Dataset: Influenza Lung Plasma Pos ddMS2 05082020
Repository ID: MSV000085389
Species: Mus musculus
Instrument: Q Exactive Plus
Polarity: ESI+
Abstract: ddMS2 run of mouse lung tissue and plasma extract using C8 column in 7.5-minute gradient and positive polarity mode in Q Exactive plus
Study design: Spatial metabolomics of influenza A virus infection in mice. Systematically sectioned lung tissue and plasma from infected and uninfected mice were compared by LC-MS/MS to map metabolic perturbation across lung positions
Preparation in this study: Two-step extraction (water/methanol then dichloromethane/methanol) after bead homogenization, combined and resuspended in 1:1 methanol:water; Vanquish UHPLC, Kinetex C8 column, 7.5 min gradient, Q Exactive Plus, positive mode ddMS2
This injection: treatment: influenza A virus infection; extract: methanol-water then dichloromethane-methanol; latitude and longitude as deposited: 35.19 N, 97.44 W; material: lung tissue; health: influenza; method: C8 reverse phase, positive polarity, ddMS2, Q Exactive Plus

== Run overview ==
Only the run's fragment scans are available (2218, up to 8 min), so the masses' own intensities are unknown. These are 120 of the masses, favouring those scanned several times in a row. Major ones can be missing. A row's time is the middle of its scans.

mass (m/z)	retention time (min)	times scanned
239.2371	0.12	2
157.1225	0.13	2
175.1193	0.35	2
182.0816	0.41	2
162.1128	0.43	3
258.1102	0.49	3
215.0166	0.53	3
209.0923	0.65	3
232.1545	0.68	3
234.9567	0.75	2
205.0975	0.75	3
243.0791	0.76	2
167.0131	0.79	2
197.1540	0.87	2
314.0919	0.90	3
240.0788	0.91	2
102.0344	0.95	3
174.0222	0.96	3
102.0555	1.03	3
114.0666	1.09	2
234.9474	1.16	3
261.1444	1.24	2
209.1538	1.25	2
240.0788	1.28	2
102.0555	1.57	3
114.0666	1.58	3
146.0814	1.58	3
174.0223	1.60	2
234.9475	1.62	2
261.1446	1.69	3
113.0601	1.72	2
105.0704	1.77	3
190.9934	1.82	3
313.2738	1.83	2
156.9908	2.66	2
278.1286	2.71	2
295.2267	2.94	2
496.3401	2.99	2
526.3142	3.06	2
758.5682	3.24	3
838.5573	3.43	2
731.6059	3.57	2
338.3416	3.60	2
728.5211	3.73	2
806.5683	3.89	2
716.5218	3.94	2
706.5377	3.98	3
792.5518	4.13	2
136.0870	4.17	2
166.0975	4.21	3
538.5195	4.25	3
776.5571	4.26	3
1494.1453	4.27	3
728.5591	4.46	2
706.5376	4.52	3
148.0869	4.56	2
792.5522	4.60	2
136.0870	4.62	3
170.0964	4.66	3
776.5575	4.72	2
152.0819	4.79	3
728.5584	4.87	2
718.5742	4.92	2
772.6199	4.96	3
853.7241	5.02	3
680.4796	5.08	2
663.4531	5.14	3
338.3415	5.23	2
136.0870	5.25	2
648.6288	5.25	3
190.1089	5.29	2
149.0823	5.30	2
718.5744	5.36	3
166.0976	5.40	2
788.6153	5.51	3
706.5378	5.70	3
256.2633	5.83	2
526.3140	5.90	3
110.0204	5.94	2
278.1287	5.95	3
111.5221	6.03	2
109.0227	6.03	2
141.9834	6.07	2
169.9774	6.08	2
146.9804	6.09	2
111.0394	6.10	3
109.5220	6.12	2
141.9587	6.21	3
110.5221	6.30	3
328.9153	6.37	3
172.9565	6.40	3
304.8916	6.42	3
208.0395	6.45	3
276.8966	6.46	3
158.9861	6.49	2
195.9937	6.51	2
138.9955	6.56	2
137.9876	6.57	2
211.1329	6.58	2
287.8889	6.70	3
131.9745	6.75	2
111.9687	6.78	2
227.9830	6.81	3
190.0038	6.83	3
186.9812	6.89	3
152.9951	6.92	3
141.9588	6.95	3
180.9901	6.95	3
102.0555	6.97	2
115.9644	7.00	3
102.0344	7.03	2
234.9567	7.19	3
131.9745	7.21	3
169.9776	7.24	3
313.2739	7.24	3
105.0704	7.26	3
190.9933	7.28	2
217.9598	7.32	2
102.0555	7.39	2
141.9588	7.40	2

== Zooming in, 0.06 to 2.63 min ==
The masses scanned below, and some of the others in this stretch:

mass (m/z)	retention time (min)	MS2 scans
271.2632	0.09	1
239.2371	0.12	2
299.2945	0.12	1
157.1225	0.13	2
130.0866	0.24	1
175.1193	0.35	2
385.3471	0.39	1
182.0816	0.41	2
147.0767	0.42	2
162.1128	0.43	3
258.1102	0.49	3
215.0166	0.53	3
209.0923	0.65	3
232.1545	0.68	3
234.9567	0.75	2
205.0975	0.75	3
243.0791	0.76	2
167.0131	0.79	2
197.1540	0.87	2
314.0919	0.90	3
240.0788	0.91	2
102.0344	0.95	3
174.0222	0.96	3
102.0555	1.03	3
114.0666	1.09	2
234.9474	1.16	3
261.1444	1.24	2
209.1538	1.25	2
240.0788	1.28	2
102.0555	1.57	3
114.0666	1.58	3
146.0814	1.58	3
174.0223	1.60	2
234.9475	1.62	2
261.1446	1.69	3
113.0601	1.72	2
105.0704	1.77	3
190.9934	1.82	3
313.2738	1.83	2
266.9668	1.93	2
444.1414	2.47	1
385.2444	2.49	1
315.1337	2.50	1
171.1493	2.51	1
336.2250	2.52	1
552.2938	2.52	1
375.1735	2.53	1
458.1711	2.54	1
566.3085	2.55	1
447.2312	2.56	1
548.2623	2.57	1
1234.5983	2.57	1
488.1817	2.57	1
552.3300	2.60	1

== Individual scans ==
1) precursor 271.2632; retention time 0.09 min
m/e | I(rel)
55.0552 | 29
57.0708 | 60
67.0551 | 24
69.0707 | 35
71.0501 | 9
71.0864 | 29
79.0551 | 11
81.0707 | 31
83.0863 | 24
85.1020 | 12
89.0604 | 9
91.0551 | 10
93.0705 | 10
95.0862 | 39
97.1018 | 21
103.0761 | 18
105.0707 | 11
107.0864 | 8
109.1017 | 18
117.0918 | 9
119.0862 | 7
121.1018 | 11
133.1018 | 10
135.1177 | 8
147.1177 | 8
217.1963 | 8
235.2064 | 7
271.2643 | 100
Ion C17H35O2+, likely [M+H]+ of C17H34O2; structure open. (p = 0.97). Likely class: Fatty Acyls.
Peak assignments:
55.0552 = C4H7+
57.0708 = C4H9+
67.0551 = C5H7+
69.0707 = C5H9+
71.0501 = C4H7O+
71.0864 = C5H11+
79.0551 = C6H7+
81.0707 = C6H9+
83.0863 = C6H11+ (loss of C11H24O2)
85.1020 = C6H13+ (loss of C11H22O2)
93.0705 = C7H9+
95.0862 = C7H11+
97.1018 = C7H13+ (loss of C10H22O2)
103.0761 = C5H11O2+ (loss of C12H24)
107.0864 = C8H11+
109.1017 = C8H13+
117.0918 = C6H13O2+ (loss of C11H22)
121.1018 = C9H13+
135.1177 = C10H15+
271.2643 = precursor

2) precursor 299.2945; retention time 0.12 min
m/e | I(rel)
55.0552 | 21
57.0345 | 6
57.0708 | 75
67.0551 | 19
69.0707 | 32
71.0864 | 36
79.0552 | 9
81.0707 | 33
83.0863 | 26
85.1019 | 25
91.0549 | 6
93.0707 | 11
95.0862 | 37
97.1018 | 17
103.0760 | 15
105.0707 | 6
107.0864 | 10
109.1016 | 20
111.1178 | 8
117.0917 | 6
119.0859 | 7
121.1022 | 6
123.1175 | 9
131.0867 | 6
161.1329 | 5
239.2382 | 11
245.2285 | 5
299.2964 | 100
Ion C19H39O2+, likely [M+H]+ of C19H38O2; structure open. (p = 0.94). Likely class: Fatty Acyls.
Peak assignments:
55.0552 = C4H7+
57.0345 = C3H5O+
57.0708 = C4H9+
67.0551 = C5H7+
69.0707 = C5H9+
71.0864 = C5H11+
79.0552 = C6H7+
81.0707 = C6H9+
83.0863 = C6H11+
85.1019 = C6H13+
93.0707 = C7H9+
95.0862 = C7H11+
97.1018 = C7H13+
103.0760 = C5H11O2+ (loss of C14H28)
107.0864 = C8H11+
109.1016 = C8H13+
111.1178 = C8H15+ (loss of C11H24O2)
117.0917 = C6H13O2+ (loss of C13H26)
121.1022 = C9H13+
123.1175 = C9H15+
239.2382 = C16H31O+ (loss of C3H8O)
299.2964 = precursor

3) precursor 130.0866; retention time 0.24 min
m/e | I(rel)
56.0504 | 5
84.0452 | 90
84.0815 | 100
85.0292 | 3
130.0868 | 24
The ion is C6H12NO2+. (p = 1.00). Likely class: Carboxylic acids and derivatives.
Peak assignments:
56.0504 = C3H6N+ (loss of C3H6O2)
84.0452 = C4H6NO+ (loss of C2H6O)
84.0815 = C5H10N+ (loss of CH2O2)
130.0868 = precursor

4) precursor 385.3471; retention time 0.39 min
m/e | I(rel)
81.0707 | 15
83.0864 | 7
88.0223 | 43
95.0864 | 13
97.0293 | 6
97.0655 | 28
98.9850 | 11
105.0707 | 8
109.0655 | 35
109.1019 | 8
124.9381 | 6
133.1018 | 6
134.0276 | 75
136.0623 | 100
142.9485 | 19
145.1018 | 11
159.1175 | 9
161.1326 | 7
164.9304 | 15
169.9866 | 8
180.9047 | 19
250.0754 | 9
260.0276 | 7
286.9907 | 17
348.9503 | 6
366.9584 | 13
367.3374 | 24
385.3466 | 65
The ion is C27H45O+. A better scan would help confirm this. Much of the strong signal is not assigned to this ion.

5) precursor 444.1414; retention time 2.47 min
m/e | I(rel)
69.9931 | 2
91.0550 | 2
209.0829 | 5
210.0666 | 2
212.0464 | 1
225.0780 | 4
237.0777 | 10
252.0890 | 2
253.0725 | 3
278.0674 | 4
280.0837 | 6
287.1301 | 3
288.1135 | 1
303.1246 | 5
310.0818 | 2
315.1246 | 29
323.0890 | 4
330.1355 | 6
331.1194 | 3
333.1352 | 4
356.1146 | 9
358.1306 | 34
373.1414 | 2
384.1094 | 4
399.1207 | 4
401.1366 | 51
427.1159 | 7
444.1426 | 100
Reads as metal adduct ion. (p = 0.58)

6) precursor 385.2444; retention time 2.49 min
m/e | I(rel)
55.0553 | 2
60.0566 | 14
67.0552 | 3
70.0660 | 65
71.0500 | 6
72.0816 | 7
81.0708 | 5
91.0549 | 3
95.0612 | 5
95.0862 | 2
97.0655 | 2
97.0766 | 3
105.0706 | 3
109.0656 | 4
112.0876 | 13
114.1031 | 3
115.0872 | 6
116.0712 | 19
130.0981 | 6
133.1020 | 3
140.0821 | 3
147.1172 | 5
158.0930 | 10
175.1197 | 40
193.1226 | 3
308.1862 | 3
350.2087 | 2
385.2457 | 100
Ion C18H33N4O5+, likely [M+H]+ of C18H32N4O5; structure open. (p = 0.93). Likely class: Carboxylic acids and derivatives.
Peak assignments:
67.0552 = C5H7+
70.0660 = C4H8N+
71.0500 = C4H7O+
72.0816 = C4H10N+
81.0708 = C6H9+
91.0549 = C7H7+
95.0612 = C5H7N2+
97.0766 = C5H9N2+
105.0706 = C8H9+
109.0656 = C7H9O+
112.0876 = C5H10N3+
114.1031 = C5H12N3+
115.0872 = C5H11N2O+
116.0712 = C5H10NO2+
130.0981 = C5H12N3O+
133.1020 = C10H13+
140.0821 = C6H10N3O+
147.1172 = C11H15+
158.0930 = C6H12N3O2+
175.1197 = C6H15N4O2+
385.2457 = precursor

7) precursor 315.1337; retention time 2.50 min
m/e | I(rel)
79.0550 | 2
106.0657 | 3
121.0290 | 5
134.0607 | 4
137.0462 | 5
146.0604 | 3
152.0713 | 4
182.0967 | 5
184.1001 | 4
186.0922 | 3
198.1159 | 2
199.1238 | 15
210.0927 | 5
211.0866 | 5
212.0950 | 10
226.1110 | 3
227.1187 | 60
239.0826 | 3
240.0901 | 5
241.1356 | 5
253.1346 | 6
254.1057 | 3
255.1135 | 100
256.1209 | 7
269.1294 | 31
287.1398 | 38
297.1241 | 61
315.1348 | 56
Tentatively C=CC1=C(C)C(=O)NC1=Cc1[nH]c(C=O)c(CCC(=O)O)c1C or a related isomer (C17H18N2O4, [M+H]+). (p = 0.52). Likely class: Tetrapyrroles and derivatives.
Peak assignments:
121.0290 = C7H5O2+ (loss of C10H14N2O2)
182.0967 = C13H12N+ (loss of C4H7NO4)
199.1238 = C13H15N2+ (loss of C4H4O4)
210.0927 = C14H12NO+ (loss of C3H7NO3)
227.1187 = C14H15N2O+ (loss of C3H4O3)
241.1356 = C15H17N2O+ (loss of C2H2O3)
253.1346 = C16H17N2O+ (loss of CH2O3)
255.1135 = C15H15N2O2+ (loss of C2H4O2)
269.1294 = C16H17N2O2+ (loss of CH2O2)
287.1398 = C16H19N2O3+ (loss of CO)
297.1241 = C17H17N2O3+ (loss of H2O)
315.1348 = precursor
Structure candidates for C17H18N2O4 [M+H]+, most likely first:
C=CC1=C(C)C(=O)NC1=Cc1[nH]c(C=O)c(CCC(=O)O)c1C (41%)
C=CC1=C(C)C(=Cc2[nH]c(C=O)c(CCC(=O)O)c2C)NC1=O (23%)
not listed (36%)

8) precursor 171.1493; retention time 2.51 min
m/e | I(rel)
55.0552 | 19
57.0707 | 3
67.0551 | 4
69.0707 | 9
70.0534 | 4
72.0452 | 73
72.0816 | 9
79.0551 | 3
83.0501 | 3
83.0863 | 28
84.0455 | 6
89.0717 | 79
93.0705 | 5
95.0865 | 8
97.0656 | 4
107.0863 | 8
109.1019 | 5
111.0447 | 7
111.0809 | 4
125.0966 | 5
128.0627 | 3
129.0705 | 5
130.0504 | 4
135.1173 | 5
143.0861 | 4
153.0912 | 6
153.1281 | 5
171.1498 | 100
Ion C9H19N2O+, likely [M+H]+ of C9H18N2O; structure open. (p = 0.86).
Peak assignments:
55.0552 = C4H7+ (loss of C5H12N2O)
57.0707 = C4H9+ (loss of C5H10N2O)
67.0551 = C5H7+ (loss of C4H12N2O)
69.0707 = C5H9+ (loss of C4H10N2O)
72.0452 = C3H6NO+ (loss of C6H13N)
72.0816 = C4H10N+ (loss of C5H9NO)
83.0863 = C6H11+ (loss of C3H8N2O)
84.0455 = C4H6NO+ (loss of C5H13N)
89.0717 = C3H9N2O+ (loss of C6H10)
93.0705 = C7H9+
95.0865 = C7H11+ (loss of C2H8N2O)
97.0656 = C6H9O+ (loss of C3H10N2)
107.0863 = C8H11+
109.1019 = C8H13+ (loss of CH6N2O)
111.0809 = C7H11O+ (loss of C2H8N2)
125.0966 = C8H13O+ (loss of CH6N2)
171.1498 = precursor
Structure candidates for C9H18N2O [M+H]+, most likely first:
3-Cyclohexyl-1,1-dimethylurea, CN(C)C(=O)NC1CCCCC1 (38%)
not listed (62%)

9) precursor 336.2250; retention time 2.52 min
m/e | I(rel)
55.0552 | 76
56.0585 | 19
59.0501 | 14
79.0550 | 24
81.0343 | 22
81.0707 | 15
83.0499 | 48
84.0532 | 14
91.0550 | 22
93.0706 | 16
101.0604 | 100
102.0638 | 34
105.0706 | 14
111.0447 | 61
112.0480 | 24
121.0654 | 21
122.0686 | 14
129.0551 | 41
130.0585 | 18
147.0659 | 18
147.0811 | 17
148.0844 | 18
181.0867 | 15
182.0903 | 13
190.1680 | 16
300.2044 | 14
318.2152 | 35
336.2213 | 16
The ion is C20H31O4+. What was isolated is the M+1 isotope of that ion. (p = 0.96)

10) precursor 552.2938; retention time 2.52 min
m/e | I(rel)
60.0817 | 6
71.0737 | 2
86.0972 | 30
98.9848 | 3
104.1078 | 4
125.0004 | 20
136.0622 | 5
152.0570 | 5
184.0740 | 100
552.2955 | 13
Candidate ion formulas, none certain: C25H47NO10P+ 0.51; C30H43NNaO7+ 0.39; C27H47KNO8+ 0.09. Assuming C25H47NO10P+: fragments: 184.0740 C5H15NO4P+, 152.0570 C4H10NO5+, 136.0622 C4H10NO4+, 125.0004 C2H6O4P+, 104.1078 C5H14NO+, 86.0972 C5H12N+, 60.0817 C3H10N+.

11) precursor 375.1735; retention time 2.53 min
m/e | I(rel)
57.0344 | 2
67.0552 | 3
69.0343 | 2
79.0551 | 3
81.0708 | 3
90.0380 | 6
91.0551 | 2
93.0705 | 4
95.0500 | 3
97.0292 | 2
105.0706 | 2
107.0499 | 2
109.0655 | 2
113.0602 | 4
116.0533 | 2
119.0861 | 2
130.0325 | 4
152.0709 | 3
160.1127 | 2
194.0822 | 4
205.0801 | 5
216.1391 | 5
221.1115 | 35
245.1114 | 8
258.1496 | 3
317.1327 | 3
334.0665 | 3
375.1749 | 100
Candidate ion formulas, none certain: C20H27N2O3S+ 0.65. Top candidate: [M+H]+ of C20H26N2O3S. Assuming C20H27N2O3S+: fragments: 317.1327 C17H21N2O2S+, 258.1496 C16H20NO2+, 245.1114 C14H17N2S+, 221.1115 C12H17N2S+, 216.1391 C14H18NO+, 205.0801 C11H13N2S+, 194.0822 C10H12NO3+, 160.1127 C11H14N+, 152.0709 C8H10NO2+, 130.0325 C5H8NOS+, 119.0861 C9H11+, 116.0533 C5H10NS+, 113.0602 C6H9O2+, 109.0655 C7H9O+, 107.0499 C7H7O+, 105.0706 C8H9+, 97.0292 C5H5O2+, 95.0500 C6H7O+, 93.0705 C7H9+, 91.0551 C7H7+, 90.0380 C3H8NS+, 81.0708 C6H9+, 79.0551 C6H7+, 69.0343 C4H5O+, 67.0552 C5H7+, 57.0344 C3H5O+.

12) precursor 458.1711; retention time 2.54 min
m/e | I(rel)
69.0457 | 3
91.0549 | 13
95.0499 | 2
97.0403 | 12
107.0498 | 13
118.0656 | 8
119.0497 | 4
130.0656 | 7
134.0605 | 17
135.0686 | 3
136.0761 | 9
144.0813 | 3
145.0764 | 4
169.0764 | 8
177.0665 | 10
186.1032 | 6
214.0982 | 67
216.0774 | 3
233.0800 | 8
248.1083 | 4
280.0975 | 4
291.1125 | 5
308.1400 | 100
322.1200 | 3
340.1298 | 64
Ion C26H24N3O5+, likely [M+H]+ of C26H23N3O5; structure open. (p = 0.70).
Peak assignments:
91.0549 = C7H7+
97.0403 = C4H5N2O+
107.0498 = C7H7O+
118.0656 = C8H8N+
130.0656 = C9H8N+
134.0605 = C8H8NO+
136.0761 = C8H10NO+
169.0764 = C11H9N2+
177.0665 = C9H9N2O2+
186.1032 = C11H12N3+
214.0982 = C12H12N3O+
308.1400 = C18H18N3O2+ (loss of C8H6O3)
340.1298 = C18H18N3O4+ (loss of C8H6O)

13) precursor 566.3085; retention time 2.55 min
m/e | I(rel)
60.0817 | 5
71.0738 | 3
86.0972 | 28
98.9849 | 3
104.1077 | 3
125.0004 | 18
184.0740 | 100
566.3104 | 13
Ion formula probably C24H50NNaO10P+. Another ion of the same compound would help confirm this. (p = 0.78).
Peak assignments:
60.0817 = C3H10N+
86.0972 = C5H12N+
566.3104 = precursor

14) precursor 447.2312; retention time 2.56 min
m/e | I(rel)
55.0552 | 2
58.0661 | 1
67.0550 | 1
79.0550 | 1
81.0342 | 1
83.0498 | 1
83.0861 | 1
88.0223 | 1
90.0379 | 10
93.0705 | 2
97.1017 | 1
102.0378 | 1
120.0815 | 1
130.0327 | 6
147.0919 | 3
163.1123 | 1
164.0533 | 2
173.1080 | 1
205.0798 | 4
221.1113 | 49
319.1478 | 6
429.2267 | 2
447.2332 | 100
Candidate ion formulas, none certain: C24H35N2O4S+ 0.60. Top candidate: [M+H]+ of C24H34N2O4S. Assuming C24H35N2O4S+: fragment formulas: 221.1113 C12H17N2S+, 205.0798 C11H13N2S+, 164.0533 C9H10NS+, 147.0919 C9H11N2+, 130.0327 C5H8NOS+, 90.0379 C3H8NS+.

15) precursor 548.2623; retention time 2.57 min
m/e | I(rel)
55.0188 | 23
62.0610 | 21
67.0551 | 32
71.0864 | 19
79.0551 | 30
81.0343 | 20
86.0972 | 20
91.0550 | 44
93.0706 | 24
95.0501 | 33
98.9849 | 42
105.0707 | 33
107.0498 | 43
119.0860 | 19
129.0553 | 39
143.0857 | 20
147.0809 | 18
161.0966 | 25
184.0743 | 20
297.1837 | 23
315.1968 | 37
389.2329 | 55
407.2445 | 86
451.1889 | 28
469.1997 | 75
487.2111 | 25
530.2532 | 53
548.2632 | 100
Ion formula probably C25H43NO10P+. (p = 0.75).
Peak assignments:
55.0188 = C3H3O+
62.0610 = C2H8NO+
67.0551 = C5H7+
71.0864 = C5H11+
79.0551 = C6H7+
81.0343 = C5H5O+
86.0972 = C5H12N+
91.0550 = C7H7+
93.0706 = C7H9+
95.0501 = C6H7O+
98.9849 = H4O4P+
105.0707 = C8H9+
107.0498 = C7H7O+
119.0860 = C9H11+
129.0553 = C6H9O3+
143.0857 = C11H11+
147.0809 = C10H11O+
161.0966 = C11H13O+
184.0743 = C5H15NO4P+
297.1837 = C13H30O5P+
315.1968 = C20H27O3+
407.2445 = C23H35O6+ (loss of C2H8NO4P)
451.1889 = C23H32O7P+
469.1997 = C23H34O8P+
487.2111 = C23H36O9P+ (loss of C2H7NO)
530.2532 = C25H41NO9P+ (loss of H2O)
548.2632 = precursor

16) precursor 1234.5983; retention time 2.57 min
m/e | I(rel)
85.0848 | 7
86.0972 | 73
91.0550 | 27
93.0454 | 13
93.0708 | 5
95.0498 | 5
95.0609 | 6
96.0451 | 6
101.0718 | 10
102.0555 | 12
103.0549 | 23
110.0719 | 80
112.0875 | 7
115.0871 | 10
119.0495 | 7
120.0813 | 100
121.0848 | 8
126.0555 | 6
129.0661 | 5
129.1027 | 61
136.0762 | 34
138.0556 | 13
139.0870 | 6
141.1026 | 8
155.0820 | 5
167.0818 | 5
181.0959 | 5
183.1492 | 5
Fragments with one fitting formula: 129.0661 C5H9N2O2+, 120.0813 C8H10N+, 115.0871 C5H11N2O+, 112.0875 C5H10N3+, 110.0719 C5H8N3+, 103.0549 C8H7+, 102.0555 C4H8NO2+, 101.0718 C4H9N2O+, 96.0451 C5H6NO+, 95.0609 C5H7N2+, 95.0498 C6H7O+, 93.0454 C5H5N2+, 91.0550 C7H7+, 86.0972 C5H12N+. Often a marker: 120.0813 (phenylalanine immonium), 110.0719 (histidine immonium), 91.0550 (benzyl or tropylium); isomers are possible.

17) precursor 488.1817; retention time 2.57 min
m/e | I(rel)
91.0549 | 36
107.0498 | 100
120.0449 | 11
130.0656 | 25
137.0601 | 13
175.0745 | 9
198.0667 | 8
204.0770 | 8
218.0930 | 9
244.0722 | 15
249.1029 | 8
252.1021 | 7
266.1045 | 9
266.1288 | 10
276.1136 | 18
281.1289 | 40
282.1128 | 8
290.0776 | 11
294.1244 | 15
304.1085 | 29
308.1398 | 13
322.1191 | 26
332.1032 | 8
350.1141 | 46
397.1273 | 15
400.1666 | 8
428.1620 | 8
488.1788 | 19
Ion C27H26N3O6+, likely [M+H]+ of C27H25N3O6; structure open. (p = 0.72).
Peak assignments:
91.0549 = C7H7+
107.0498 = C7H7O+
120.0449 = C7H6NO+
130.0656 = C9H8N+
137.0601 = C8H9O2+
198.0667 = C11H8N3O+
218.0930 = C11H12N3O2+
244.0722 = C12H10N3O3+
249.1029 = C16H13N2O+
266.1045 = C13H16NO5+
266.1288 = C13H18N2O4+•
276.1136 = C17H14N3O+
281.1289 = C17H17N2O2+
290.0776 = C13H12N3O5+ (loss of C14H14O)
294.1244 = C17H16N3O2+ (loss of C10H10O4)
304.1085 = C18H14N3O2+ (loss of C9H12O4)
308.1398 = C18H18N3O2+ (loss of C9H8O4)
322.1191 = C18H16N3O3+ (loss of C9H10O3)
350.1141 = C19H16N3O4+ (loss of C8H10O2)
400.1666 = C24H22N3O3+ (loss of C3H4O3)
428.1620 = C25H22N3O4+ (loss of C2H4O2)
488.1788 = precursor

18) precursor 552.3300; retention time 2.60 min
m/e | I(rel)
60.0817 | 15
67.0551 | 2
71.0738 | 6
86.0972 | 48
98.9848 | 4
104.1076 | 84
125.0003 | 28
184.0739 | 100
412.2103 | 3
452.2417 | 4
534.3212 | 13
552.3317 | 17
A weak lead: LPC 18:2;O2, C26H50NO9P, [M+H]+. (p = 0.90).
Peak assignments:
60.0817 = C3H10N+
86.0972 = C5H12N+
104.1076 = C5H14NO+
125.0003 = C2H6O4P+
184.0739 = C5H15NO4P+
452.2417 = C20H39NO8P+ (loss of C6H12O)
534.3212 = C26H49NO8P+ (loss of H2O)
552.3317 = precursor

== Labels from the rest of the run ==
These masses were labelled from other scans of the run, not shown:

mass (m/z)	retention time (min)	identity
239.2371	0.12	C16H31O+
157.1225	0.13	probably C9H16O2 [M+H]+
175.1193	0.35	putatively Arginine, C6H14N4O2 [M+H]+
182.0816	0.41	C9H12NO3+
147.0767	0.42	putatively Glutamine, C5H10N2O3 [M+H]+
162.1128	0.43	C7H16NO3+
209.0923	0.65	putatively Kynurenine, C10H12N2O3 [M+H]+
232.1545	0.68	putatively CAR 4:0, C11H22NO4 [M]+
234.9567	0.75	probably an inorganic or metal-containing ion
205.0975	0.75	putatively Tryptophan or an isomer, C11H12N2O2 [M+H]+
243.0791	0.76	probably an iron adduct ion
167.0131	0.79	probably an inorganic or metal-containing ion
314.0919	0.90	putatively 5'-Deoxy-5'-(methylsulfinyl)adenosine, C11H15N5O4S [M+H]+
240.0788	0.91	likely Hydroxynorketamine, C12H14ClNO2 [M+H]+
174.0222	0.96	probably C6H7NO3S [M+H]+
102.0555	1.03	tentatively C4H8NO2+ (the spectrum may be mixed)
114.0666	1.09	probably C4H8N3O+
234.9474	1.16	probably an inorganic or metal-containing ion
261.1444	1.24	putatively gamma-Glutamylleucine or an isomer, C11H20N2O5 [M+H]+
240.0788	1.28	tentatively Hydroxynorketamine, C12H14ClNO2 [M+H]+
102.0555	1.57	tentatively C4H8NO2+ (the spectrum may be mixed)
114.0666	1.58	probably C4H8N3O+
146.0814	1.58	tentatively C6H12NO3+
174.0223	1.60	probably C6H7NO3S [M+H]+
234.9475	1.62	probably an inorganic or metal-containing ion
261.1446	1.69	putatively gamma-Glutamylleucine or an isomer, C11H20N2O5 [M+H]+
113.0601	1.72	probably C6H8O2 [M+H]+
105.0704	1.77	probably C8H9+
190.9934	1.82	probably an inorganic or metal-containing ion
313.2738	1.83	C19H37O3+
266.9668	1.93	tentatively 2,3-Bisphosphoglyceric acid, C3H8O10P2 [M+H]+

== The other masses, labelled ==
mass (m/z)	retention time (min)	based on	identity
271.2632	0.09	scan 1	probably C17H34O2 [M+H]+
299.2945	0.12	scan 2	probably C19H38O2 [M+H]+
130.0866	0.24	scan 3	C6H12NO2+
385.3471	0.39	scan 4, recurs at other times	probably C27H45O+ (the spectrum may be mixed) (perhaps background, or a peak's tail)
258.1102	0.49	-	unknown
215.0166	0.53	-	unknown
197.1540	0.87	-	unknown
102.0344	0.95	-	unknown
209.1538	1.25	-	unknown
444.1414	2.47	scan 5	probably a metal adduct ion
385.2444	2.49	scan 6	probably C18H32N4O5 [M+H]+
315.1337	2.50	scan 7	tentatively C=CC1=C(C)C(=O)NC1=Cc1[nH]c(C=O)c(CCC(=O)O)c1C or an isomer, C17H18N2O4 [M+H]+
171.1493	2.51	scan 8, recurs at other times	probably C9H18N2O [M+H]+ (perhaps background, or a peak's tail)
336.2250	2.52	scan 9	perhaps an isotope peak of C20H31O4+
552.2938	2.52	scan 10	unknown
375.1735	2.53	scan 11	unknown
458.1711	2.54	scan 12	probably C26H23N3O5 [M+H]+
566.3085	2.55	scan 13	tentatively C24H50NNaO10P+
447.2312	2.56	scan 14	unknown
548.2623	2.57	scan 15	tentatively C25H43NO10P+
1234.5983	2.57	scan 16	unknown
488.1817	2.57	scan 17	probably C27H25N3O6 [M+H]+
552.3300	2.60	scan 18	tentatively LPC 18:2;O2, C26H50NO9P [M+H]+